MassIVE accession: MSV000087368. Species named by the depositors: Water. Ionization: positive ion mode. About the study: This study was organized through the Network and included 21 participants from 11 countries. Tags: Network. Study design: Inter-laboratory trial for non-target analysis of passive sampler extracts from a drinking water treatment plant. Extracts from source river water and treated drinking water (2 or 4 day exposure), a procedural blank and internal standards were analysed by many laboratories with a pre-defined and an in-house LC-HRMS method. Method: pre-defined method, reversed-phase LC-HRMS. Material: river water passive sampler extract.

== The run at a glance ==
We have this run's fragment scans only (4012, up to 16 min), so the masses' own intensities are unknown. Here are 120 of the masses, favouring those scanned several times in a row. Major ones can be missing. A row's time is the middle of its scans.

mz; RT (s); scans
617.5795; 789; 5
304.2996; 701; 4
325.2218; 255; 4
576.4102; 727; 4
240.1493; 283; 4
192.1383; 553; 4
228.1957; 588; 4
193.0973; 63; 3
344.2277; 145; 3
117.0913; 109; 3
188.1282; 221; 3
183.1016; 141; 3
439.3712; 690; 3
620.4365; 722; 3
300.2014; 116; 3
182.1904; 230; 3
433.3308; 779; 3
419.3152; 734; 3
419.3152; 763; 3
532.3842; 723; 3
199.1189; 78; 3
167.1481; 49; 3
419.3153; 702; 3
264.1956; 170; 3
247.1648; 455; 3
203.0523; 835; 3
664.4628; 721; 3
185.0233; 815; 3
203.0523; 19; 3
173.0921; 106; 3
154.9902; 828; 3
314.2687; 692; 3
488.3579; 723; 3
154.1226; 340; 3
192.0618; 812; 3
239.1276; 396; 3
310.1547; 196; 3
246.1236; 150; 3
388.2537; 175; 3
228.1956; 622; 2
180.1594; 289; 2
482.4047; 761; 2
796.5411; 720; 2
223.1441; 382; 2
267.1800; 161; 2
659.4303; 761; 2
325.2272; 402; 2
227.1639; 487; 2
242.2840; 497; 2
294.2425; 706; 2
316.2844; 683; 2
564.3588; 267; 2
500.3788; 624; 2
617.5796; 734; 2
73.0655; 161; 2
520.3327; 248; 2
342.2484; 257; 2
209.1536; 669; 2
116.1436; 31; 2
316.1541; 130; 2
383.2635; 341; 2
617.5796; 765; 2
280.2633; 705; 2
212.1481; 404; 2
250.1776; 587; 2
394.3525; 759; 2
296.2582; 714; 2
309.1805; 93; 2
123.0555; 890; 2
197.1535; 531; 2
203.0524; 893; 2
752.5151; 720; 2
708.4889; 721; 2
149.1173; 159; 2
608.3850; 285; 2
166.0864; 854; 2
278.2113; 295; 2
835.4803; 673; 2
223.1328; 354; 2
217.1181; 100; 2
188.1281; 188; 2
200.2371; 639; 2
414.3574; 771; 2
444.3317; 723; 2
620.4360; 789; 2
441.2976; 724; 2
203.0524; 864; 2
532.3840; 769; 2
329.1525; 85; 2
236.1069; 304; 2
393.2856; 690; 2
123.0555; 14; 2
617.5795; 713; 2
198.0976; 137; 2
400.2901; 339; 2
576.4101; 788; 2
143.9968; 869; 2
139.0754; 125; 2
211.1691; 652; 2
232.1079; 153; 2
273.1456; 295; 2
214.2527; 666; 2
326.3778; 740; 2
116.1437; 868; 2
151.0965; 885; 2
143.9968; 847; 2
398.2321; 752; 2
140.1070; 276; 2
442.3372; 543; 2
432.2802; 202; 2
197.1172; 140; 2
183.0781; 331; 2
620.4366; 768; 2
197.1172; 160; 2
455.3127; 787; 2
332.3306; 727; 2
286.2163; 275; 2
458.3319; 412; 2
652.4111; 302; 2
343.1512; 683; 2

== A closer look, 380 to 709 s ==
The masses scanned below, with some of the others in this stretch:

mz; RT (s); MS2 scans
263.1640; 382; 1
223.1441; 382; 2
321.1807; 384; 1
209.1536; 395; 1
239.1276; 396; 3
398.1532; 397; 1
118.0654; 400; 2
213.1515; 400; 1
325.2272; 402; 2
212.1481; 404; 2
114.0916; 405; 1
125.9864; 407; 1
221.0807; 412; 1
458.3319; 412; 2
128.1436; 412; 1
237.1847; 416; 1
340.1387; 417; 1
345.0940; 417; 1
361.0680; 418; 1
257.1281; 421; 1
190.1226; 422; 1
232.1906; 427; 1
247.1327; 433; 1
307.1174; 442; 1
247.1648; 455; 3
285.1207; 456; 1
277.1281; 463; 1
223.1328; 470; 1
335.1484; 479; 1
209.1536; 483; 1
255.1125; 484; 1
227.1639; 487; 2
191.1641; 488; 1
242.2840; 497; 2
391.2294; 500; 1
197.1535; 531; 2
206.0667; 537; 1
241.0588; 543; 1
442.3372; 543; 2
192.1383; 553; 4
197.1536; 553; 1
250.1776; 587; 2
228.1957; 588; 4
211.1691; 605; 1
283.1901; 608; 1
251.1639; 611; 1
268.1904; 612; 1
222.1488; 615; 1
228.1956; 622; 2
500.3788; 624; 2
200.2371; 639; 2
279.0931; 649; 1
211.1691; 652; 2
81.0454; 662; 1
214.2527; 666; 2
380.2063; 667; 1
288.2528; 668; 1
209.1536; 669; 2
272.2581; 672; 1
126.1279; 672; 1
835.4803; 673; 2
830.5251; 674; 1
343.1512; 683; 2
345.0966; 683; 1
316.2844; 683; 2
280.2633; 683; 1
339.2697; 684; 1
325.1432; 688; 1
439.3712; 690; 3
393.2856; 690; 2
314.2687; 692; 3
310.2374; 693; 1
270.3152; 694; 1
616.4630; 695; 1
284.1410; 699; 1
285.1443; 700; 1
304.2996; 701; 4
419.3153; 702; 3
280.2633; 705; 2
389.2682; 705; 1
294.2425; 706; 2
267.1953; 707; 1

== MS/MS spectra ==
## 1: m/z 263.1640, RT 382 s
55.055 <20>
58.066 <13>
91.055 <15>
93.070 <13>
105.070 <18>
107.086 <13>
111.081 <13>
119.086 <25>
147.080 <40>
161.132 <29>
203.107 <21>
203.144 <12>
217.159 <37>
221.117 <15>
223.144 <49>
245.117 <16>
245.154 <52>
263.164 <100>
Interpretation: Ion formula probably C16H23O3+. Possibly formed in the source.

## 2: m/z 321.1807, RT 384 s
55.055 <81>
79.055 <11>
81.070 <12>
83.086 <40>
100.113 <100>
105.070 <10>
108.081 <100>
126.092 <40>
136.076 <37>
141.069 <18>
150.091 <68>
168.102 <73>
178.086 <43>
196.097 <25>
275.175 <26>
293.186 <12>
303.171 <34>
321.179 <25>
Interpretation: Assigned product ions: 168.102 C9H14NO2+, 108.081 C7H10N+, 100.113 C6H14N+, 55.055 C4H7+. Likely formula C17H24N2O4 ([M+H]+, ion C17H25N2O4+).

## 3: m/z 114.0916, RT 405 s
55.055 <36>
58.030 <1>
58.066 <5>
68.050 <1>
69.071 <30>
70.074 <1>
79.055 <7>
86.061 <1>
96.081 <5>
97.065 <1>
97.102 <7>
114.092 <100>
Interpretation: Fragment formulas: 96.081 C6H10N+, 79.055 C6H7+, 69.071 C5H9+, 55.055 C4H7+. Likely Caprolactam, OC1=NCCCCC1 (C6H11NO, [M+H]+).
Candidates for C6H11NO [M+H]+, with the chance of each:
Caprolactam, OC1=NCCCCC1: 0.79
other: 0.21

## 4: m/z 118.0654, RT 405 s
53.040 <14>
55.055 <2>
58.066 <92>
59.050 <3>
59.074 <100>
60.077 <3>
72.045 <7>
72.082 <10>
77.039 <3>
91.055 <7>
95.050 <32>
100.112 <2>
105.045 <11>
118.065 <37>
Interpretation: Assigned product ions: 91.055 C7H7+, 53.040 C4H5+. Ion formula C8H8N+; adduct and structure open.

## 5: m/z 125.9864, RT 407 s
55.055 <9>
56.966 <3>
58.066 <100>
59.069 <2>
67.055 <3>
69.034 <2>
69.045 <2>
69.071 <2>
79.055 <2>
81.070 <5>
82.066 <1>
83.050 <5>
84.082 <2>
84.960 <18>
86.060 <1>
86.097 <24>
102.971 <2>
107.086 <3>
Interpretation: No annotation.

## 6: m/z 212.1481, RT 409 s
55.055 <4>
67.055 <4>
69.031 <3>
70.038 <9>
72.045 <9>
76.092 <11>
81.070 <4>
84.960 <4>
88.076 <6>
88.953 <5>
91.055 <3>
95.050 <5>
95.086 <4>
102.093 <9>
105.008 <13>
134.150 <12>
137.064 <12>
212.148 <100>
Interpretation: Low-mass fragments fit 95.086 C7H11+, 81.070 C6H9+.

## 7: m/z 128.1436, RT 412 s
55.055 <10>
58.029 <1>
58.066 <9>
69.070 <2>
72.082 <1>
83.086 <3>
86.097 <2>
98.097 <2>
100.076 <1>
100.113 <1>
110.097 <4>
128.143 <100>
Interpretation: Likely formula C8H17N ([M+H]+, ion C8H18N+).
Candidates for C8H17N [M+H]+, with the chance of each:
N-ethylhex-2-en-1-amine, CCCC=CCNCC: 0.21
N-Ethyl-hexahydro-1H-azepine, CCN1CCCCCC1: 0.05
N-Ethylcyclohexylamine, CCNC1CCCCC1: 0.03
other: 0.71

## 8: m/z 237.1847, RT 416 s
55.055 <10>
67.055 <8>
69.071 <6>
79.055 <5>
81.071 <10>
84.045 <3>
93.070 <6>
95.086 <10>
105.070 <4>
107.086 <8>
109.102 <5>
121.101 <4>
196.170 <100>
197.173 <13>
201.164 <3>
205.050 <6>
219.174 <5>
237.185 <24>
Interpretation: Likely formula C15H24O2 ([M+H]+, ion C15H25O2+). Much of the strong signal is not assigned to this ion.

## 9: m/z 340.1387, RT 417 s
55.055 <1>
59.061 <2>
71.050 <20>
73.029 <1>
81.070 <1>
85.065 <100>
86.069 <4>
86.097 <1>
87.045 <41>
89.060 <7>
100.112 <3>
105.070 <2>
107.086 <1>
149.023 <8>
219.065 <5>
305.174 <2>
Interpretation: Likely formula C16H18O7 ([M+NH4]+, ion C16H22NO7+).

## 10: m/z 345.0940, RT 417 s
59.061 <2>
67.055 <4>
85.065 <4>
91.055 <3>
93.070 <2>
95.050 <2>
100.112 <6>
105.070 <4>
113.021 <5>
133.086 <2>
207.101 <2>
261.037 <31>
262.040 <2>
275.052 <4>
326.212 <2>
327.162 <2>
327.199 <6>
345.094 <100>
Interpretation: Comes out with scan 9, and the two masses fit one molecule, C16H18O7, as [M+NH4]+ there and [M+Na]+ here. The ion is then C16H18NaO7+.

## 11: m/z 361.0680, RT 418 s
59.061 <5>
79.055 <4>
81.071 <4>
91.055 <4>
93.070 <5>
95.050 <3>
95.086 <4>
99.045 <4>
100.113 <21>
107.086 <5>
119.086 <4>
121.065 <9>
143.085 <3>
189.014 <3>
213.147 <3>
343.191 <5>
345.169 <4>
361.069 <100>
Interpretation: Elutes with scan 9, and together they fit one molecule, C16H18O7, as [M+NH4]+ there and [M+K]+ here. So this ion is probably C16H18KO7+.

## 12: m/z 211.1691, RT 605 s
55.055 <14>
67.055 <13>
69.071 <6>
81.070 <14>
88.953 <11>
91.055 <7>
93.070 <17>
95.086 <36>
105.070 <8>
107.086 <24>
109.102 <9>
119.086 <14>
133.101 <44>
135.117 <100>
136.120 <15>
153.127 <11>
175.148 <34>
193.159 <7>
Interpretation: Likely formula C13H22O2 ([M+H]+, ion C13H23O2+).

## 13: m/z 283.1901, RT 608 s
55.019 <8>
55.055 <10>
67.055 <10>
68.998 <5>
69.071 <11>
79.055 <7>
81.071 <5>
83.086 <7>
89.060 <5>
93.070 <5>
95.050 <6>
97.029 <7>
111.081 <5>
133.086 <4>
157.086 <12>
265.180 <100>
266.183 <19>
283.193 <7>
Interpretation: Likely formula C16H26O4 ([M+H]+, ion C16H27O4+).

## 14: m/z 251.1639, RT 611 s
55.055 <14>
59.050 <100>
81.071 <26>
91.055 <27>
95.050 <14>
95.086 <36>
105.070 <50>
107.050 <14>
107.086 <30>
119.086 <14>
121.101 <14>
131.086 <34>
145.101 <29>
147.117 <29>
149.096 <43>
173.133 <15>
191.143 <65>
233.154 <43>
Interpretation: Ion formula C15H23O3+; adduct and structure open.

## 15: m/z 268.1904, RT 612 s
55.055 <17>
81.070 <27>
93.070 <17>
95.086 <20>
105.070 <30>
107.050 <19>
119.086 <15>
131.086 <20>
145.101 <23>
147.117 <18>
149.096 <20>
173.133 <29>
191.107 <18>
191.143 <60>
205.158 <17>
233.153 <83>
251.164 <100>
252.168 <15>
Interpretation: Fragments: 251.164 C15H23O3+, 191.143 C13H19O+, 105.070 C8H9+. Likely formula C15H22O3 ([M+NH4]+, ion C15H26NO3+).

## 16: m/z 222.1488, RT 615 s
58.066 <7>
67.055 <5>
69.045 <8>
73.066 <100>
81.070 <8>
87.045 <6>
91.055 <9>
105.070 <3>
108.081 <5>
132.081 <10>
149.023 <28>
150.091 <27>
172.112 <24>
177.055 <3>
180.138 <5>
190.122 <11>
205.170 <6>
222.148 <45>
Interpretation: Ion formula C13H20NO2+; adduct and structure open.

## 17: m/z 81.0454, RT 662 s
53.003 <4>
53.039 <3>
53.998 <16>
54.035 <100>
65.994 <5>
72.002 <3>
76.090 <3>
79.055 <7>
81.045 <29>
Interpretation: Neutral losses: HCN to 54.035.

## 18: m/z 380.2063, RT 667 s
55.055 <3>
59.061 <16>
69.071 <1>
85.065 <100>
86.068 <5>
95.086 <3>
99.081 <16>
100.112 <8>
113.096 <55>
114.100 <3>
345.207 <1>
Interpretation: Peaks explained: 113.096 C7H13O+, 99.081 C6H11O+, 85.065 C5H9O+. Ion formula probably C20H30NO6+.

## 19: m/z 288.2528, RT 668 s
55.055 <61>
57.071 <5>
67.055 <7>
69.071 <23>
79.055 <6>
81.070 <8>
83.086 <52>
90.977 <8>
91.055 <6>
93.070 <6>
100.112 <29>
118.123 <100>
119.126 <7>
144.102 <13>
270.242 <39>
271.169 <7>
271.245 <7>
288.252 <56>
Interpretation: Neutral losses: H2O to 270.242. Low-mass fragments fit 144.102 C7H14NO2+, 118.123 C6H16NO+, 100.112 C6H14N+, 83.086 C6H11+, 81.070 C6H9+.

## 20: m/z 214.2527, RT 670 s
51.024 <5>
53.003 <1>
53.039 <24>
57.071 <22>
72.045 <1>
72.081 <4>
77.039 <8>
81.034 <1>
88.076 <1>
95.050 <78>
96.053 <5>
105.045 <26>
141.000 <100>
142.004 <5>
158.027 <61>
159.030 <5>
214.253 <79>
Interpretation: Fragment formulas: 72.081 C4H10N+, 57.071 C4H9+. Ion formula probably C14H32N+. Much of the strong signal is not assigned to this ion.

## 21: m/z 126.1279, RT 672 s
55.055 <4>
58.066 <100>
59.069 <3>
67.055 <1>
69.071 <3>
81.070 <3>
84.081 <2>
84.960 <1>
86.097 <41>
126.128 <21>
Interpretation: Assigned ions: 86.097 C5H12N+, 58.066 C3H8N+. Ion formula probably C8H16N+.

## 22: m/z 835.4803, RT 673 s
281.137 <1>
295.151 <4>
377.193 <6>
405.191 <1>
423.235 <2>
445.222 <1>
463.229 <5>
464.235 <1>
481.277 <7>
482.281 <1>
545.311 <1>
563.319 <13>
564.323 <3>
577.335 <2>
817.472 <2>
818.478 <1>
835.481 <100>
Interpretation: Ion formula probably C43H72NaO14+.

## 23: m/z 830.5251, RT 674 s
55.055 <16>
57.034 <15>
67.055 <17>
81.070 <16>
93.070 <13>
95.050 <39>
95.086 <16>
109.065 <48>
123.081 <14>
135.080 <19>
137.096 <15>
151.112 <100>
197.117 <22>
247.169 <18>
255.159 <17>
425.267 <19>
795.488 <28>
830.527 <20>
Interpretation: Likely formula C43H72O14 ([M+NH4]+, ion C43H76NO14+).

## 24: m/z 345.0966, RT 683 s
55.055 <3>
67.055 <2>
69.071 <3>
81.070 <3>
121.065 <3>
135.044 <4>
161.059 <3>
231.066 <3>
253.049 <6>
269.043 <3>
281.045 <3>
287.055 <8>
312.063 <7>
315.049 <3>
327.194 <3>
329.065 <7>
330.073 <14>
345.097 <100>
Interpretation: Assigned product ions: 287.055 C15H11O6+, 161.059 C10H9O2+, 135.044 C8H7O2+, 55.055 C4H7+. Ion formula C18H17O7+; adduct and structure open. Class: Flavonoids.

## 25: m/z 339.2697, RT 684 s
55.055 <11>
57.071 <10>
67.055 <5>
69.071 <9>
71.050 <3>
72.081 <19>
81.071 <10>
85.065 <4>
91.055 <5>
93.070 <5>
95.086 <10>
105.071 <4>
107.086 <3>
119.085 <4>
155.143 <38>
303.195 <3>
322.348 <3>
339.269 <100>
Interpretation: Low-mass fragments fit 155.143 C10H19O+, 95.086 C7H11+, 81.071 C6H9+, 72.081 C4H10N+, 67.055 C5H7+.

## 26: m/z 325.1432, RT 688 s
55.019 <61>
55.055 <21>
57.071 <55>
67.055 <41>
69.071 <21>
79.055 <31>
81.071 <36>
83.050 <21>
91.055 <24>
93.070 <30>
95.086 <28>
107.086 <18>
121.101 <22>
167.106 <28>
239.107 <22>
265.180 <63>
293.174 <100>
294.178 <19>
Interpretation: Ion formula probably C20H21O4+.

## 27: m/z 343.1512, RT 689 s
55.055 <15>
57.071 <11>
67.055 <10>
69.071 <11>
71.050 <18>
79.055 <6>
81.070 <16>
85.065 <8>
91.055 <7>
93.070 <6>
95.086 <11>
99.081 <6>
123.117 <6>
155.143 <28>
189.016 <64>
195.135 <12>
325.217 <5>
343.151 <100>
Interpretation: Fragment formulas: 189.016 C8H6NaO4+, 155.143 C10H19O+, 95.086 C7H11+, 81.070 C6H9+, 71.050 C4H7O+, 55.055 C4H7+. Likely formula C18H24O5 ([M+Na]+, ion C18H24NaO5+).

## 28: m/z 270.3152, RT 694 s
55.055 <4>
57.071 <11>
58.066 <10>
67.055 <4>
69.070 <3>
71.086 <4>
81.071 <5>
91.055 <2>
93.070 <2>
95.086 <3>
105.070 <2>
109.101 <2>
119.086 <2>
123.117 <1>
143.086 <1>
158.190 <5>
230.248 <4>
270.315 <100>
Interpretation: Ion formula probably C18H40N+.

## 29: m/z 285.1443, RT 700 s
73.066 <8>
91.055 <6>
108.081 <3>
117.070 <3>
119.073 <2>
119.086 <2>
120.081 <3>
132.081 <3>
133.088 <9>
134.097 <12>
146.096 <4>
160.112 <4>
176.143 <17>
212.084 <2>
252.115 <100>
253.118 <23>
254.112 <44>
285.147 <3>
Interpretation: [M+H]+ of C15H22ClNO2: Metolachlor, CCc1cccc(C)c1N(C(=O)CCl)C(C)COC. Class: Benzene and substituted derivatives. The selected precursor is its M+1 isotope peak.

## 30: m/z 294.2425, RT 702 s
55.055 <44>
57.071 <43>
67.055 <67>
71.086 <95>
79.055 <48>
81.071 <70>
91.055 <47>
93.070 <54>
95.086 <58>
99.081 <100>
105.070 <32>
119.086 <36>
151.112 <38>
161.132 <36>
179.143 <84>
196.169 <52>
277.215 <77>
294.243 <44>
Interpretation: A weak lead: FA 18:3;O amide, C18H31NO2, [M+H]+.

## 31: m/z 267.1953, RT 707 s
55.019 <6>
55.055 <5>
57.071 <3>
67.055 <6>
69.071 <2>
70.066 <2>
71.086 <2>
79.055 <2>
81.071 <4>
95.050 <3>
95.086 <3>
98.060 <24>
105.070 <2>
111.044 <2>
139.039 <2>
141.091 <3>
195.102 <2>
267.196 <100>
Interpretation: Fragment formulas: 67.055 C5H7+, 55.055 C4H7+, 55.019 C3H3O+. Likely formula C16H26O3 ([M+H]+, ion C16H27O3+). Class: Pyrans.
Candidates for C16H26O3 [M+H]+, with the chance of each:
3-hexyl-4-hydroxy-6-pentyl-2H-pyran-2-one, CCCCCCc1c(O)cc(CCCCC)oc1=O: 0.12
other: 0.88

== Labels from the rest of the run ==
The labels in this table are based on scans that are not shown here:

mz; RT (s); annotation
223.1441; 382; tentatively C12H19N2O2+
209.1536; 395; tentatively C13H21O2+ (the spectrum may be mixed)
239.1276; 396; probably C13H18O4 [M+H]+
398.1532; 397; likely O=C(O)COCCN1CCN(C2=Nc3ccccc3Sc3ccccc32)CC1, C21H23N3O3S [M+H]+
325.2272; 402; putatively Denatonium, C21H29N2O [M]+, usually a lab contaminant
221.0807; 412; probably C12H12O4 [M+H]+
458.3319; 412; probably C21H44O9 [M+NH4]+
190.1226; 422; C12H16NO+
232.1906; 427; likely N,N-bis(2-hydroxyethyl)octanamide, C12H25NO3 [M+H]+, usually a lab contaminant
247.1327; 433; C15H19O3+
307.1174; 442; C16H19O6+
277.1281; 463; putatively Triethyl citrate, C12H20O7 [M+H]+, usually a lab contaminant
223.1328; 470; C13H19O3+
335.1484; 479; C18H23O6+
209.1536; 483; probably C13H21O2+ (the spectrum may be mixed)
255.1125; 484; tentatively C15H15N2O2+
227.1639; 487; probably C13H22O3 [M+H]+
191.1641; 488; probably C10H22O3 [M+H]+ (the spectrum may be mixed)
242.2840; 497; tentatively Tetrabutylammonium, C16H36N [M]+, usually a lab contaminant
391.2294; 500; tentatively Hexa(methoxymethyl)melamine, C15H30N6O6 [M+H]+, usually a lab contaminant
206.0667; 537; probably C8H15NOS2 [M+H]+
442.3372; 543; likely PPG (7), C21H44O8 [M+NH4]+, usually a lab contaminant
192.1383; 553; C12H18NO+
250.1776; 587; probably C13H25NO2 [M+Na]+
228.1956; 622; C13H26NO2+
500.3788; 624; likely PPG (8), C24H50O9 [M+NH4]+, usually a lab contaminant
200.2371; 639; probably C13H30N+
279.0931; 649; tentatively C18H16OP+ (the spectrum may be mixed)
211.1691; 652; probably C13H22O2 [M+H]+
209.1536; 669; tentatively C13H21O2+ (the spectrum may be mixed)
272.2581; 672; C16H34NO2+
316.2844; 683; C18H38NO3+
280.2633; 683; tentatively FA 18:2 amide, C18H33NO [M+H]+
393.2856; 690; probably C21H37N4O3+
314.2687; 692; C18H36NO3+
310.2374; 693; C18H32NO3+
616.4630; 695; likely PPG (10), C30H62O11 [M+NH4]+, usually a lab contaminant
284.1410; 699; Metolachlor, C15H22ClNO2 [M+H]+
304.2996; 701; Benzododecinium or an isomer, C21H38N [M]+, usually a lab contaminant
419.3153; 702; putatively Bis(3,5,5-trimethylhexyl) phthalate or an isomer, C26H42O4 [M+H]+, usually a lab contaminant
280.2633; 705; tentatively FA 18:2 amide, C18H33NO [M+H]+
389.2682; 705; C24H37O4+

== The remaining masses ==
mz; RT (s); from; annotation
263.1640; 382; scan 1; tentatively C16H23O3+
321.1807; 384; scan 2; probably C17H24N2O4 [M+H]+
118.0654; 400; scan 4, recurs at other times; probably C8H8N+ (perhaps background, or a peak's tail)
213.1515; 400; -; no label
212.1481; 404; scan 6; no label
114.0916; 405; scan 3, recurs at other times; likely Caprolactam, C6H11NO [M+H]+, usually a lab contaminant (perhaps background, or a peak's tail)
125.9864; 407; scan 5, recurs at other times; no label (perhaps background, or a peak's tail)
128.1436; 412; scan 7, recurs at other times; probably C8H17N [M+H]+ (perhaps background, or a peak's tail)
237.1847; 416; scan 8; probably C15H24O2 [M+H]+ (the spectrum may be mixed)
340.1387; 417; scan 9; probably C16H18O7 [M+NH4]+
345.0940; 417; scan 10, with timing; probably [M+Na]+ of the molecule that gives 340.1387 (C16H18O7)
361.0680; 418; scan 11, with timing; probably [M+K]+ of the molecule that gives 340.1387 (C16H18O7)
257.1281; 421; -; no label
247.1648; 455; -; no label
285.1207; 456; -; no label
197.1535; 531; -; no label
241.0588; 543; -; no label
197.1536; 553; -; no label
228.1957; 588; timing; probably [M+H]+ of the molecule that gives 250.1776 (C13H25NO2)
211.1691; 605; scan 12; probably C13H22O2 [M+H]+
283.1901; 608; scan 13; probably C16H26O4 [M+H]+
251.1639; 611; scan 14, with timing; probably [M+H]+ of the molecule that gives 268.1904 (C15H22O3)
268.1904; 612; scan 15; probably C15H22O3 [M+NH4]+
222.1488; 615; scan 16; C13H20NO2+
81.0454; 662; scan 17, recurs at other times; no label (perhaps background, or a peak's tail)
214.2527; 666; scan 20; tentatively C14H32N+ (the spectrum may be mixed)
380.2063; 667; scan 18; tentatively C20H30NO6+
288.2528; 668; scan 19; no label
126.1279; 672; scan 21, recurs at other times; tentatively C8H16N+ (perhaps background, or a peak's tail)
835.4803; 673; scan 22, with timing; probably [M+Na]+ of the molecule that gives 830.5251 (C43H72O14)
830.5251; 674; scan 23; probably C43H72O14 [M+NH4]+
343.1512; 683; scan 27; probably C18H24O5 [M+Na]+
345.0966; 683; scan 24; C18H17O7+
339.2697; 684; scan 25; no label
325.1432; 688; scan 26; tentatively C20H21O4+
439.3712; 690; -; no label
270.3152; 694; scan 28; tentatively C18H40N+
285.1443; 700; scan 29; perhaps an isotope peak of C15H23ClNO2+
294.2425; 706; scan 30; tentatively FA 18:3;O amide, C18H31NO2 [M+H]+
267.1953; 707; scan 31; probably C16H26O3 [M+H]+

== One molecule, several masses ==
- At 417 s, 3 masses probably come from one molecule, C16H18O7: 340.1387 [M+NH4]+, 345.0940 [M+Na]+ and 361.0680 [M+K]+.
- At 587 s, 2 masses probably come from one molecule, C13H25NO2: 250.1776 [M+Na]+ and 228.1957 [M+H]+.
- At 612 s, 2 masses probably come from one molecule, C15H22O3: 268.1904 [M+NH4]+ and 251.1639 [M+H]+.
- At 674 s, 2 masses probably come from one molecule, C43H72O14: 830.5251 [M+NH4]+ and 835.4803 [M+Na]+.